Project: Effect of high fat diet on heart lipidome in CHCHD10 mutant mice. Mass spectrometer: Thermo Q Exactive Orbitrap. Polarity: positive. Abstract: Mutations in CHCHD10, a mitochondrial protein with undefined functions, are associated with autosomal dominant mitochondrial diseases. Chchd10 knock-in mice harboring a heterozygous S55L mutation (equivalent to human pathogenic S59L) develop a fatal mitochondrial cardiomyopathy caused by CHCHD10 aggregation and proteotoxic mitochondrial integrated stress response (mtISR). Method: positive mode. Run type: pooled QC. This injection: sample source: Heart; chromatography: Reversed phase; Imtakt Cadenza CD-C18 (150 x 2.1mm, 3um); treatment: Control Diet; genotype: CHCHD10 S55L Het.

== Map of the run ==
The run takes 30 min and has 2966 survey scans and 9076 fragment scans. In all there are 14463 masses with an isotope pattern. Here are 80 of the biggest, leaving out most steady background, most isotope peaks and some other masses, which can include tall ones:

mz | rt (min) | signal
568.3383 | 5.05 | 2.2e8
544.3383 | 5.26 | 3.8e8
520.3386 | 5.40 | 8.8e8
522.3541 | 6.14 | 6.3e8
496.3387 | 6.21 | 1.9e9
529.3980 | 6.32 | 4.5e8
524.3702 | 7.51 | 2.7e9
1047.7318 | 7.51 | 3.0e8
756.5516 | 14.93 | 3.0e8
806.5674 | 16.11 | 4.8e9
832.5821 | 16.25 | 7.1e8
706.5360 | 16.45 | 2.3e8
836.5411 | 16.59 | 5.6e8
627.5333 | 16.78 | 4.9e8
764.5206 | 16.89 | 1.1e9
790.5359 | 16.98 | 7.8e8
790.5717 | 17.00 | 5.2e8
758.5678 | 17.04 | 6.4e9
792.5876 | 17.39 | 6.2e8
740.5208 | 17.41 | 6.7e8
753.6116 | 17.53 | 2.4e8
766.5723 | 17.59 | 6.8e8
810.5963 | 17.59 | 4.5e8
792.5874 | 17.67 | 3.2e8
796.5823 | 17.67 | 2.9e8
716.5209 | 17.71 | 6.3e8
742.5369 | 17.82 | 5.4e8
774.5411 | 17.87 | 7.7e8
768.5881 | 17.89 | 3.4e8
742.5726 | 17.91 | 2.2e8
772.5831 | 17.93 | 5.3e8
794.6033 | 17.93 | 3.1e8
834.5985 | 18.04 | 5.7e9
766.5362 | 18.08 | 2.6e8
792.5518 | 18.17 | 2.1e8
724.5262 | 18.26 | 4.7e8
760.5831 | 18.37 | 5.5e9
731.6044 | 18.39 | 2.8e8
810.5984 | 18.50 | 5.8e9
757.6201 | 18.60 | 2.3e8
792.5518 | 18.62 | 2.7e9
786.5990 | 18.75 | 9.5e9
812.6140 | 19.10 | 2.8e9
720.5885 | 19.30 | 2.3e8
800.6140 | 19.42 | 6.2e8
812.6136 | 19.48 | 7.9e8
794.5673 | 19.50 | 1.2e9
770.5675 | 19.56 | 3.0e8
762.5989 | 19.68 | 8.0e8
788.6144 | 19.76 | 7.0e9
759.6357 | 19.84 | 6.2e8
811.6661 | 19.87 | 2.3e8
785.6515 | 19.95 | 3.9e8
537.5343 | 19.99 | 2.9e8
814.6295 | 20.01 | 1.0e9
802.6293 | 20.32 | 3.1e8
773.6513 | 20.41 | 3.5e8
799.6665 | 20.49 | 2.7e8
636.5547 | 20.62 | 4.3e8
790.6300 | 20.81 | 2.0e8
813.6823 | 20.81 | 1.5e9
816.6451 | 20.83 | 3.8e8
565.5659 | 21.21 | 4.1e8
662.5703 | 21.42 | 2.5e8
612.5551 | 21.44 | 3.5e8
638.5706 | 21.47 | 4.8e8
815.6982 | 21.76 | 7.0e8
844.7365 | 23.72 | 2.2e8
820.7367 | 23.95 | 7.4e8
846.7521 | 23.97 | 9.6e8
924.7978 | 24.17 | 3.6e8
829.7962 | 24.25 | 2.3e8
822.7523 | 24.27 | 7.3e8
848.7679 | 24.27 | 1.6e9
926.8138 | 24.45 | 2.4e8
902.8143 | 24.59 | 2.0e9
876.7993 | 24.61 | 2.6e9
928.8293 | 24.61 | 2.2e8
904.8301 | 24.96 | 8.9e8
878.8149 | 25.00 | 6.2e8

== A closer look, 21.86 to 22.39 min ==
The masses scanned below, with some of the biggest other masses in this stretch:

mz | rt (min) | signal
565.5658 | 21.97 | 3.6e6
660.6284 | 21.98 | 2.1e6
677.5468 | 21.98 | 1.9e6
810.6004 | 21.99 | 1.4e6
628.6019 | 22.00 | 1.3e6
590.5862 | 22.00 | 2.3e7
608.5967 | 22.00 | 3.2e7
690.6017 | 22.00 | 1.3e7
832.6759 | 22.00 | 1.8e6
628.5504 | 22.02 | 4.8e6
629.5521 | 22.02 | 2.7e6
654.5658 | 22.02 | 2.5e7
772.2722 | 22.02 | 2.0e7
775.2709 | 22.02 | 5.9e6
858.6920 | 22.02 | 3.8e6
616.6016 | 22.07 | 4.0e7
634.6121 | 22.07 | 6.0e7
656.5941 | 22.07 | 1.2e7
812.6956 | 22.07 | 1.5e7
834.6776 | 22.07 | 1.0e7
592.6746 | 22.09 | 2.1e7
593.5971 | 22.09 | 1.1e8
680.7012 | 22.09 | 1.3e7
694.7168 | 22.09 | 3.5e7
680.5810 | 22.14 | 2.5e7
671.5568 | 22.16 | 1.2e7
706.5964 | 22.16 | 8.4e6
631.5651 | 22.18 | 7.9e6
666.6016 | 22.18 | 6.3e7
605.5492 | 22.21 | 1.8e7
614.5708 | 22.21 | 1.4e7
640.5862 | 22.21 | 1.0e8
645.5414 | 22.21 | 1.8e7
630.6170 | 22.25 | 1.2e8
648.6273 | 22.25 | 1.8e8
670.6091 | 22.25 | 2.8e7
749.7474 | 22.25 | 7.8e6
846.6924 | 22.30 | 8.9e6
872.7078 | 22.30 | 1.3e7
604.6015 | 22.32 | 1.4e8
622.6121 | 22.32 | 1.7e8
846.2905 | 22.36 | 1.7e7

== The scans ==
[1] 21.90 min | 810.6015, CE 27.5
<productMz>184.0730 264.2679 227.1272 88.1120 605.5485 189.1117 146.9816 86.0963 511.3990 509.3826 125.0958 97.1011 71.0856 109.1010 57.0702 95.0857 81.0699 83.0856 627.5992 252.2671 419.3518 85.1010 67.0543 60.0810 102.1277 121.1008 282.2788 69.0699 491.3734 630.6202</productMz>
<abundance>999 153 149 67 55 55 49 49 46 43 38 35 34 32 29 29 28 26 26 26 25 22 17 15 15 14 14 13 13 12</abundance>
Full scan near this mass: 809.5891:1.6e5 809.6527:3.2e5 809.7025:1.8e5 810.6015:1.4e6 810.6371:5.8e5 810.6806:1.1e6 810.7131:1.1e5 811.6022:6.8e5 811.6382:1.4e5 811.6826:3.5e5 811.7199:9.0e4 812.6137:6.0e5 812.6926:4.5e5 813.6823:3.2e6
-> [M+H]+ of PC 38:4, C46H84NO8P.
Annotated peaks: 86.0963 C5H12N+; 88.1120 C5H14N+; 189.1117 C9H17O4+; 227.1272 C12H19O4+; 264.2679 C18H34N+; 605.5485 C39H73O4+

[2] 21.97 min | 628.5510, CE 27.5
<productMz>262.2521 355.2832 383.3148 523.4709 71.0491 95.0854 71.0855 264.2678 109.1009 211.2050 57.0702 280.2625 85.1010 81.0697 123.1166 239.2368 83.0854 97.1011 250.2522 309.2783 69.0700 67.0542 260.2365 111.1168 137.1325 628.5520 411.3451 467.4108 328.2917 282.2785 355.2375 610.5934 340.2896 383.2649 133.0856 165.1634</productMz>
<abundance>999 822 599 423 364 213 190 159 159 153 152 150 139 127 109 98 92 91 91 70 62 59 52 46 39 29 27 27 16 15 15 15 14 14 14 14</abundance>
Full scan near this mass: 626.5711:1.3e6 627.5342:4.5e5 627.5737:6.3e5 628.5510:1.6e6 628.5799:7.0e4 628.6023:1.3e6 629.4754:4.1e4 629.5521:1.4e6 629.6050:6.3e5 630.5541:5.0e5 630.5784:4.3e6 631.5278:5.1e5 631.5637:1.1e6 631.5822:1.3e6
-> Ion formula C37H74NO6+; adduct and structure open. Likely class: Glycerolipids.
Annotated peaks: 57.0702 C4H9+; 67.0542 C5H7+; 69.0700 C5H9+; 71.0491 C4H7O+; 71.0855 C5H11+; 81.0697 C6H9+; 83.0854 C6H11+; 85.1010 C6H13+; 95.0854 C7H11+; 97.1011 C7H13+; 109.1009 C8H13+; 111.1168 C8H15+; 123.1166 C9H15+; 211.2050 C14H27O+; 239.2368 C16H31O+; 250.2522 C17H32N+; 260.2365 C18H30N+; 262.2521 C18H32N+; 264.2678 C18H34N+; 280.2625 C18H34NO+; 309.2783 C20H37O2+; 355.2832 C21H39O4+; 383.3148 C23H43O4+; 523.4709 C33H63O4+; 628.5520 precursor

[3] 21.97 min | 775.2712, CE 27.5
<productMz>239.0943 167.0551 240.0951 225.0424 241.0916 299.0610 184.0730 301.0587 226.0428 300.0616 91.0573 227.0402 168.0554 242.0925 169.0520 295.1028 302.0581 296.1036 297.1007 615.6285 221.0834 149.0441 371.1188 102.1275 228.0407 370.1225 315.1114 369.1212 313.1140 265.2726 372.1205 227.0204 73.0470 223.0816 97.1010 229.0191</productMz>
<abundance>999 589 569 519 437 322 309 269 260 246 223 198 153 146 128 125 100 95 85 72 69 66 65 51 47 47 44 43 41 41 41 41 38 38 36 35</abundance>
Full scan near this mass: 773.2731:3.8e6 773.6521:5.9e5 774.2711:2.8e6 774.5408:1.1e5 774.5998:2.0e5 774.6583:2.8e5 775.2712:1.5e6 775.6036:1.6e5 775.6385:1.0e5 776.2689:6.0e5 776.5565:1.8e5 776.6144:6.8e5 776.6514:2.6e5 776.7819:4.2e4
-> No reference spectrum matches. No formula scored well. Low-mass fragments fit 168.0554 C10H6N3+, 149.0441 C5H9O5+, 102.1275 C6H16N+.

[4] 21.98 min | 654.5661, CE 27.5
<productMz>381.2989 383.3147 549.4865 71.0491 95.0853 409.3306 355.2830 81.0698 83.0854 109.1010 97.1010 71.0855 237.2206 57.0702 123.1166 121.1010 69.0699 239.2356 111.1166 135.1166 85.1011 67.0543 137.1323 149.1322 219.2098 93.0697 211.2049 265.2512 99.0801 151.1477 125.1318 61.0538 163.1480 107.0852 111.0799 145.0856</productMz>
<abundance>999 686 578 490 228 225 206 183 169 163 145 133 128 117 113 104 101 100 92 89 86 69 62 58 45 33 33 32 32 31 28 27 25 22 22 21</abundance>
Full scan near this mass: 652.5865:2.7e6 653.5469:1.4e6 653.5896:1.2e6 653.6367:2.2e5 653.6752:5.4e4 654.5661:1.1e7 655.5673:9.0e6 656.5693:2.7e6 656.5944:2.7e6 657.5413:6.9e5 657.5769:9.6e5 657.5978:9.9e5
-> C39H76NO6+; most likely C39H72O6 as [M+NH4]+. No structure assigned. Likely class: Glycerolipids.
Annotated peaks: 57.0702 C4H9+; 67.0543 C5H7+; 69.0699 C5H9+; 71.0491 C4H7O+; 71.0855 C5H11+; 81.0698 C6H9+; 83.0854 C6H11+; 85.1011 C6H13+; 95.0853 C7H11+; 97.1010 C7H13+; 109.1010 C8H13+; 111.1166 C8H15+; 121.1010 C9H13+; 123.1166 C9H15+; 135.1166 C10H15+; 137.1323 C10H17+; 149.1322 C11H17+; 219.2098 C16H27+; 237.2206 C16H29O+; 239.2356 C16H31O+; 355.2830 C21H39O4+; 381.2989 C23H41O4+; 383.3147 C23H43O4+; 409.3306 C25H45O4+; 549.4865 C35H65O4+

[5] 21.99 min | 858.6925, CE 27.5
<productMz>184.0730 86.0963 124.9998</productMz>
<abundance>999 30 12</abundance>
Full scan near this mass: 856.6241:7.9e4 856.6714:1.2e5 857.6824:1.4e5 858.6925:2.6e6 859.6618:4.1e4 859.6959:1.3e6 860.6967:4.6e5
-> C49H97NO8P+; most likely C49H96NO8P as [M+H]+. No structure assigned. Likely class: Glycerophospholipids.

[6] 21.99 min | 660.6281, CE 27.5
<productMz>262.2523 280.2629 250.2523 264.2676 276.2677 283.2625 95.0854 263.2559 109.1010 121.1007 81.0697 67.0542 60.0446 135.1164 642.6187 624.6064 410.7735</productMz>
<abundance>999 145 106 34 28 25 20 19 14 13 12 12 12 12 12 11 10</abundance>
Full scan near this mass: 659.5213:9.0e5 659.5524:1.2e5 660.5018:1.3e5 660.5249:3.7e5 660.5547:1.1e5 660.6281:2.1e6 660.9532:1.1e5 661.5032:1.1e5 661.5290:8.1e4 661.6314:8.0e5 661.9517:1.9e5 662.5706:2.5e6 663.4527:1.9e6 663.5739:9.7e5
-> Tentatively the lipid Cer 43:3;O2 (C43H81NO3, [M+H]+).
Annotated peaks: 250.2523 C17H32N+; 262.2523 C18H32N+; 280.2629 C18H34NO+

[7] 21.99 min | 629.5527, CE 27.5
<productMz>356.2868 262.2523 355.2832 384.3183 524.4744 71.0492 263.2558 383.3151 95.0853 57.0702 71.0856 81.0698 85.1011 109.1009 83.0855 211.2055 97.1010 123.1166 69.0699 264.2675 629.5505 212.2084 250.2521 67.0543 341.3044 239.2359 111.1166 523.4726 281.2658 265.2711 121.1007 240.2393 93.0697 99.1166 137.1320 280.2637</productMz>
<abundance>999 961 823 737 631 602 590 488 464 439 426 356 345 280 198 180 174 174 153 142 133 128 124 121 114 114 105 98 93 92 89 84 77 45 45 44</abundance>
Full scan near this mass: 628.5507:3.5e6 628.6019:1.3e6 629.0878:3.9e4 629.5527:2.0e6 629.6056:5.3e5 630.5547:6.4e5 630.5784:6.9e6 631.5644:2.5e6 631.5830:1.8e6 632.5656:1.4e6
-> Ion formula C37H74NO6+; adduct and structure open. Likely class: Glycerolipids. The selected precursor is its M+1 isotope peak.

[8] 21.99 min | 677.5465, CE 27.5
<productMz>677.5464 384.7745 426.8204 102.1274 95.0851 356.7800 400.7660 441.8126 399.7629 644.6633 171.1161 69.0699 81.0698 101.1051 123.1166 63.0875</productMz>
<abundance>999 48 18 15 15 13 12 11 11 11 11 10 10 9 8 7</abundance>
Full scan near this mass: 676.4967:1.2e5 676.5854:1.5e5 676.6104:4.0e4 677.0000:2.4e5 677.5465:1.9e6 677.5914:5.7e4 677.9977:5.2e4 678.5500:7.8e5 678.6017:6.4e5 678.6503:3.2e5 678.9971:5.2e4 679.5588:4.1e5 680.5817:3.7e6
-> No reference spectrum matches. No formula scored well. Low-mass fragments fit 171.1161 C13H15+, 123.1166 C9H15+, 102.1274 C6H16N+, 95.0851 C7H11+, 81.0698 C6H9+, 69.0699 C5H9+.

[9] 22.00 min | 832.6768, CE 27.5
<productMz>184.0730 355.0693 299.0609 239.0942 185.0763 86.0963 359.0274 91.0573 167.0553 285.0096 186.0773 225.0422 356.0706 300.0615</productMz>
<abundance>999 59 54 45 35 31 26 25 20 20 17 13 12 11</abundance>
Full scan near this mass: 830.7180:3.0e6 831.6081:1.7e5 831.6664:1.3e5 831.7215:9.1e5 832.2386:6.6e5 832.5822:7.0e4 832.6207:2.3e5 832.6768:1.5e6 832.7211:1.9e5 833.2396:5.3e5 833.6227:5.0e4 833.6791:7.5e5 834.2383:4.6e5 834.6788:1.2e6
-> [M+H]+ of PC 39:0, C47H94NO8P.

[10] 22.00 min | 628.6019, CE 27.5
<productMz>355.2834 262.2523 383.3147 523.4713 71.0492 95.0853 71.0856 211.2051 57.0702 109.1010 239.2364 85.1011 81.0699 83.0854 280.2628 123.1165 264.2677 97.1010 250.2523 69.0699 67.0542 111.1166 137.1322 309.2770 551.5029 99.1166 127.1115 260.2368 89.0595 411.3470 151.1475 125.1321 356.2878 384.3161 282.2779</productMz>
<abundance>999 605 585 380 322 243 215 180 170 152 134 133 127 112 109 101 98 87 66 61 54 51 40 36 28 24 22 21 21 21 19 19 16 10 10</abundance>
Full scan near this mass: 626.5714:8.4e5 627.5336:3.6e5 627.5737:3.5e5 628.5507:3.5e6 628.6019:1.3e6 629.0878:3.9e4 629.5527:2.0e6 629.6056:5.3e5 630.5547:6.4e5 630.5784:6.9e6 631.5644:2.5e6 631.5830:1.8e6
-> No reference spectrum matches. No formula scored well. Low-mass fragments fit 123.1165 C9H15+, 111.1166 C8H15+, 109.1010 C8H13+, 97.1010 C7H13+, 95.0853 C7H11+, 85.1011 C6H13+, 83.0854 C6H11+, 81.0699 C6H9+, 71.0856 C5H11+, 71.0492 C4H7O+, 69.0699 C5H9+, 67.0542 C5H7+, 57.0702 C4H9+. The spectrum may be mixed.

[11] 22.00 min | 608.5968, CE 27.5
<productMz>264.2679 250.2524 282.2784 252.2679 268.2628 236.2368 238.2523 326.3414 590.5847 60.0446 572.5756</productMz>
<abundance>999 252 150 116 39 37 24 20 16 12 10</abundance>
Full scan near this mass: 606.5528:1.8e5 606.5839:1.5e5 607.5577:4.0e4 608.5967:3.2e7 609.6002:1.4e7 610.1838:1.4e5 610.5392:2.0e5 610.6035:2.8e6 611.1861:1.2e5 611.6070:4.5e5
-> Level 3: Cer 18:1;O2/21:0 | C39H77NO3 | [M+H]+. Double-bond positions are not determined.
Annotated peaks: 250.2524 C17H32N+; 252.2679 C17H34N+; 264.2679 C18H34N+; 282.2784 C18H36NO+

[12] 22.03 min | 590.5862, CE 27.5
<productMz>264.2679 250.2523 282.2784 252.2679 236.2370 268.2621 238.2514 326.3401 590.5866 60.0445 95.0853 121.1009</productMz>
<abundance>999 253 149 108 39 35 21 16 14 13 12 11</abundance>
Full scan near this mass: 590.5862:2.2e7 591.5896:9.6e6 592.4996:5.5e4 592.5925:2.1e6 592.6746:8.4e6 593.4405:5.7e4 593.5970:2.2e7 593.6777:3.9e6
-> Fragments are those of a ceramide. Mass fits Cer 18:1;O2/21:0, C39H77NO3, as [M+H-H2O]+.
Annotated peaks: 250.2523 C17H32N+; 252.2679 C17H34N+; 264.2679 C18H34N+; 282.2784 C18H36NO+; 590.5866 precursor

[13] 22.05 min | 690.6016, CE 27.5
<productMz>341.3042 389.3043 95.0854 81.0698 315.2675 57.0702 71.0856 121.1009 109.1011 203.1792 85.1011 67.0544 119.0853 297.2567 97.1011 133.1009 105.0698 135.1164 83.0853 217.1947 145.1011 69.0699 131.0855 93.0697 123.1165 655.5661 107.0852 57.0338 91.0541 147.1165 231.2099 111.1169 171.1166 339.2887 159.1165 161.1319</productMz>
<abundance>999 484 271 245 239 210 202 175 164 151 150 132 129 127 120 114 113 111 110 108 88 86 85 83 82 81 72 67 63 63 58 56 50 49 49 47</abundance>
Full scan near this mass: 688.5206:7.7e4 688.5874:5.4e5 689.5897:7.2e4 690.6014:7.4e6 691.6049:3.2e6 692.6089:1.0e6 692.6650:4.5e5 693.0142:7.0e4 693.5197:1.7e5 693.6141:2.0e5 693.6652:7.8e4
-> DG 18:0_22:4, C43H76O5, [M+NH4]+; diacylglycerol by its class-specific fragments.
Annotated peaks: 57.0338 C3H5O+; 57.0702 C4H9+; 67.0544 C5H7+; 69.0699 C5H9+; 71.0856 C5H11+; 81.0698 C6H9+; 83.0853 C6H11+; 85.1011 C6H13+; 91.0541 C7H7+; 93.0697 C7H9+; 95.0854 C7H11+; 97.1011 C7H13+; 105.0698 C8H9+; 107.0852 C8H11+; 109.1011 C8H13+; 111.1169 C8H15+; 119.0853 C9H11+; 121.1009 C9H13+; 123.1165 C9H15+; 131.0855 C10H11+; 133.1009 C10H13+; 135.1164 C10H15+; 145.1011 C11H13+; 147.1165 C11H15+; 159.1165 C12H15+; 161.1319 C12H17+; 171.1166 C13H15+; 203.1792 C15H23+; 217.1947 C16H25+; 231.2099 C17H27+; 297.2567 C22H33+; 315.2675 C22H35O+; 339.2887 C21H39O3+; 341.3042 C21H41O3+; 389.3043 C25H41O3+; 655.5661 C43H75O4+ (loss of H2O + NH3)

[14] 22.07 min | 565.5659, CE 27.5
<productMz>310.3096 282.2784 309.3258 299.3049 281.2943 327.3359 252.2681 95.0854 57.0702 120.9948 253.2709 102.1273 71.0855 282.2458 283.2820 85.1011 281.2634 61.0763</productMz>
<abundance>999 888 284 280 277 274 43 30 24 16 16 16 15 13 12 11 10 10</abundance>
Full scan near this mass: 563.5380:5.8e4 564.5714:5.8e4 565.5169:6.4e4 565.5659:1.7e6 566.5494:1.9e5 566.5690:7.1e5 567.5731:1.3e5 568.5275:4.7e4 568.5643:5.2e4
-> Likely N-[2-(hexadecanoylamino)ethyl]octadecanamide, CCCCCCCCCCCCCCCCCC(=O)NCCNC(=O)CCCCCCCCCCCCCCC or a close isomer (C36H72N2O2, [M+H]+). Likely class: Fatty Acyls.
Annotated peaks: 252.2681 C17H34N+; 281.2943 C18H37N2+; 282.2784 C18H36NO+; 299.3049 C18H39N2O+; 309.3258 C20H41N2+; 310.3096 C20H40NO+; 327.3359 C20H43N2O+

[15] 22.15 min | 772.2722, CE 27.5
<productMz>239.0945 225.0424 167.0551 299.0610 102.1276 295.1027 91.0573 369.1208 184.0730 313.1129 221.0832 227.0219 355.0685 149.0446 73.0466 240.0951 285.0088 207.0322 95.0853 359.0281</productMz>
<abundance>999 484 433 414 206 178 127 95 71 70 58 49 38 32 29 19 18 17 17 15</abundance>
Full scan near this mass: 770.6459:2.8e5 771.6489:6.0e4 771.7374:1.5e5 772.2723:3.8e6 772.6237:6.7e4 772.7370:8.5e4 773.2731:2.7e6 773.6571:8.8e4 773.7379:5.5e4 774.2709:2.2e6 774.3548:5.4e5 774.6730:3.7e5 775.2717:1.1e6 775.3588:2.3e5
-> Likely siloxane background ion.

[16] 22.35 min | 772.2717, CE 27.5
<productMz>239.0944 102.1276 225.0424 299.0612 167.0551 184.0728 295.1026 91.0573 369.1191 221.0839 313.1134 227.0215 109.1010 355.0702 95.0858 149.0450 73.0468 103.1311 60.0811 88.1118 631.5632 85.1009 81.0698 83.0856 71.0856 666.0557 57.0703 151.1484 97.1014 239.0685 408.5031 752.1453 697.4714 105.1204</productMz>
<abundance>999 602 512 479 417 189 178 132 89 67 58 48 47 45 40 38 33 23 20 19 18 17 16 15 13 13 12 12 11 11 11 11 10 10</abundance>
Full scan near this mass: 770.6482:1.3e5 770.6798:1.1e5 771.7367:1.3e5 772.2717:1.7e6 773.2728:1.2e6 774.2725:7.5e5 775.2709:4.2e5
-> Likely siloxane background ion.

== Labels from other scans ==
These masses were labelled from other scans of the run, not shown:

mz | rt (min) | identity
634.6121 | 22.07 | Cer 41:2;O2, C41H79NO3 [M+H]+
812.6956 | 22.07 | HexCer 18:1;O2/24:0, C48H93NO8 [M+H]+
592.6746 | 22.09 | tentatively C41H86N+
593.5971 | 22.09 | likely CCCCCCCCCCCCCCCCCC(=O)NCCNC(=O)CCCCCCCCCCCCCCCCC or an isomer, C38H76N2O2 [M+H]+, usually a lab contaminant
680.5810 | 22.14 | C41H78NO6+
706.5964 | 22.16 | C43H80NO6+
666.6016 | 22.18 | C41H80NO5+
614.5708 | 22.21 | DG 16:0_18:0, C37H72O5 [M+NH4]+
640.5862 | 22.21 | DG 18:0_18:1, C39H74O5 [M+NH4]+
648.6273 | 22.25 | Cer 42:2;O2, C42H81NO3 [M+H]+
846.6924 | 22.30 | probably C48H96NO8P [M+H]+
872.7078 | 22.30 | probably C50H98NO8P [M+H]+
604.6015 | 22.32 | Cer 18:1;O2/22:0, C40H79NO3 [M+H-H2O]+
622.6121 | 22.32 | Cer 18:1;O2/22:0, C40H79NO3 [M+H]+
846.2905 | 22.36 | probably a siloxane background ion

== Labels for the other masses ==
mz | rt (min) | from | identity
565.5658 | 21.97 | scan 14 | likely N-[2-(hexadecanoylamino)ethyl]octadecanamide or an isomer, C36H72N2O2 [M+H]+, usually a lab contaminant
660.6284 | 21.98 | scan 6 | tentatively Cer 43:3;O2, C43H81NO3 [M+H]+
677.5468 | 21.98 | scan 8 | unknown
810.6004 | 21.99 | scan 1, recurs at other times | PC 38:4, C46H84NO8P [M+H]+ (perhaps background, or a peak's tail)
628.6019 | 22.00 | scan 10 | unknown
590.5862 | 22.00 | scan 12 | Cer 18:1;O2/21:0, C39H77NO3 [M+H-H2O]+
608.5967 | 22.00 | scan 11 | Cer 18:1;O2/21:0, C39H77NO3 [M+H]+
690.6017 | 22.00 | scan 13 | DG 18:0_22:4, C43H76O5 [M+NH4]+
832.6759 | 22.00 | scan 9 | PC 39:0, C47H94NO8P [M+H]+
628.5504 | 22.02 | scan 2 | C37H74NO6+
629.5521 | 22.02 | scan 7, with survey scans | probably an isotope peak of 628.5504
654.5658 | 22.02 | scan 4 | probably C39H72O6 [M+NH4]+
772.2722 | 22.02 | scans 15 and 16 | probably a siloxane background ion
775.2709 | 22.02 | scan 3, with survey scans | probably an isotope peak of 772.2722
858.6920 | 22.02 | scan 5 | probably C49H96NO8P [M+H]+
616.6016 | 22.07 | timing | probably [M+H-H2O]+ of the molecule that gives 634.6121 (Cer 41:2;O2)
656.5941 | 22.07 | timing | probably [M+Na]+ of the molecule that gives 634.6121 (Cer 41:2;O2)
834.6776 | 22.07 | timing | probably [M+Na]+ of the molecule that gives 812.6956 (HexCer 18:1;O2/24:0)
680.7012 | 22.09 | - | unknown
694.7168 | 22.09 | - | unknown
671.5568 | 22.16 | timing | probably [M+Na]+ of the molecule that gives 666.6016 (C41H76O5)
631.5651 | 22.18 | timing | probably [M+H-H2O]+ of the molecule that gives 666.6016 (C41H76O5)
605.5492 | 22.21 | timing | probably [M+H-H2O]+ of the molecule that gives 640.5862 (DG 18:0_18:1)
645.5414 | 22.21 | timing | probably [M+Na]+ of the molecule that gives 640.5862 (DG 18:0_18:1)
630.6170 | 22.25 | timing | probably [M+H-H2O]+ of the molecule that gives 648.6273 (Cer 42:2;O2)
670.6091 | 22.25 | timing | probably [M+Na]+ of the molecule that gives 648.6273 (Cer 42:2;O2)
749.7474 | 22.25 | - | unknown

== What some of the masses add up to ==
- At 22.07 min, 3 masses probably come from one molecule, Cer 41:2;O2 (C41H79NO3): 634.6121 [M+H]+, 656.5941 [M+Na]+ and 616.6016 [M+H-H2O]+.
- At 22.07 min, 2 masses probably come from one molecule, HexCer 18:1;O2/24:0 (C48H93NO8): 812.6956 [M+H]+ and 834.6776 [M+Na]+.
- At 22.18 min, 3 masses probably come from one molecule, C41H76O5: 666.6016 [M+NH4]+, 671.5568 [M+Na]+ and 631.5651 [M+H-H2O]+.
- At 22.21 min, 3 masses probably come from one molecule, DG 18:0_18:1 (C39H74O5): 640.5862 [M+NH4]+, 645.5414 [M+Na]+ and 605.5492 [M+H-H2O]+.
- At 22.25 min, 3 masses probably come from one molecule, Cer 42:2;O2 (C42H81NO3): 648.6273 [M+H]+, 670.6091 [M+Na]+ and 630.6170 [M+H-H2O]+.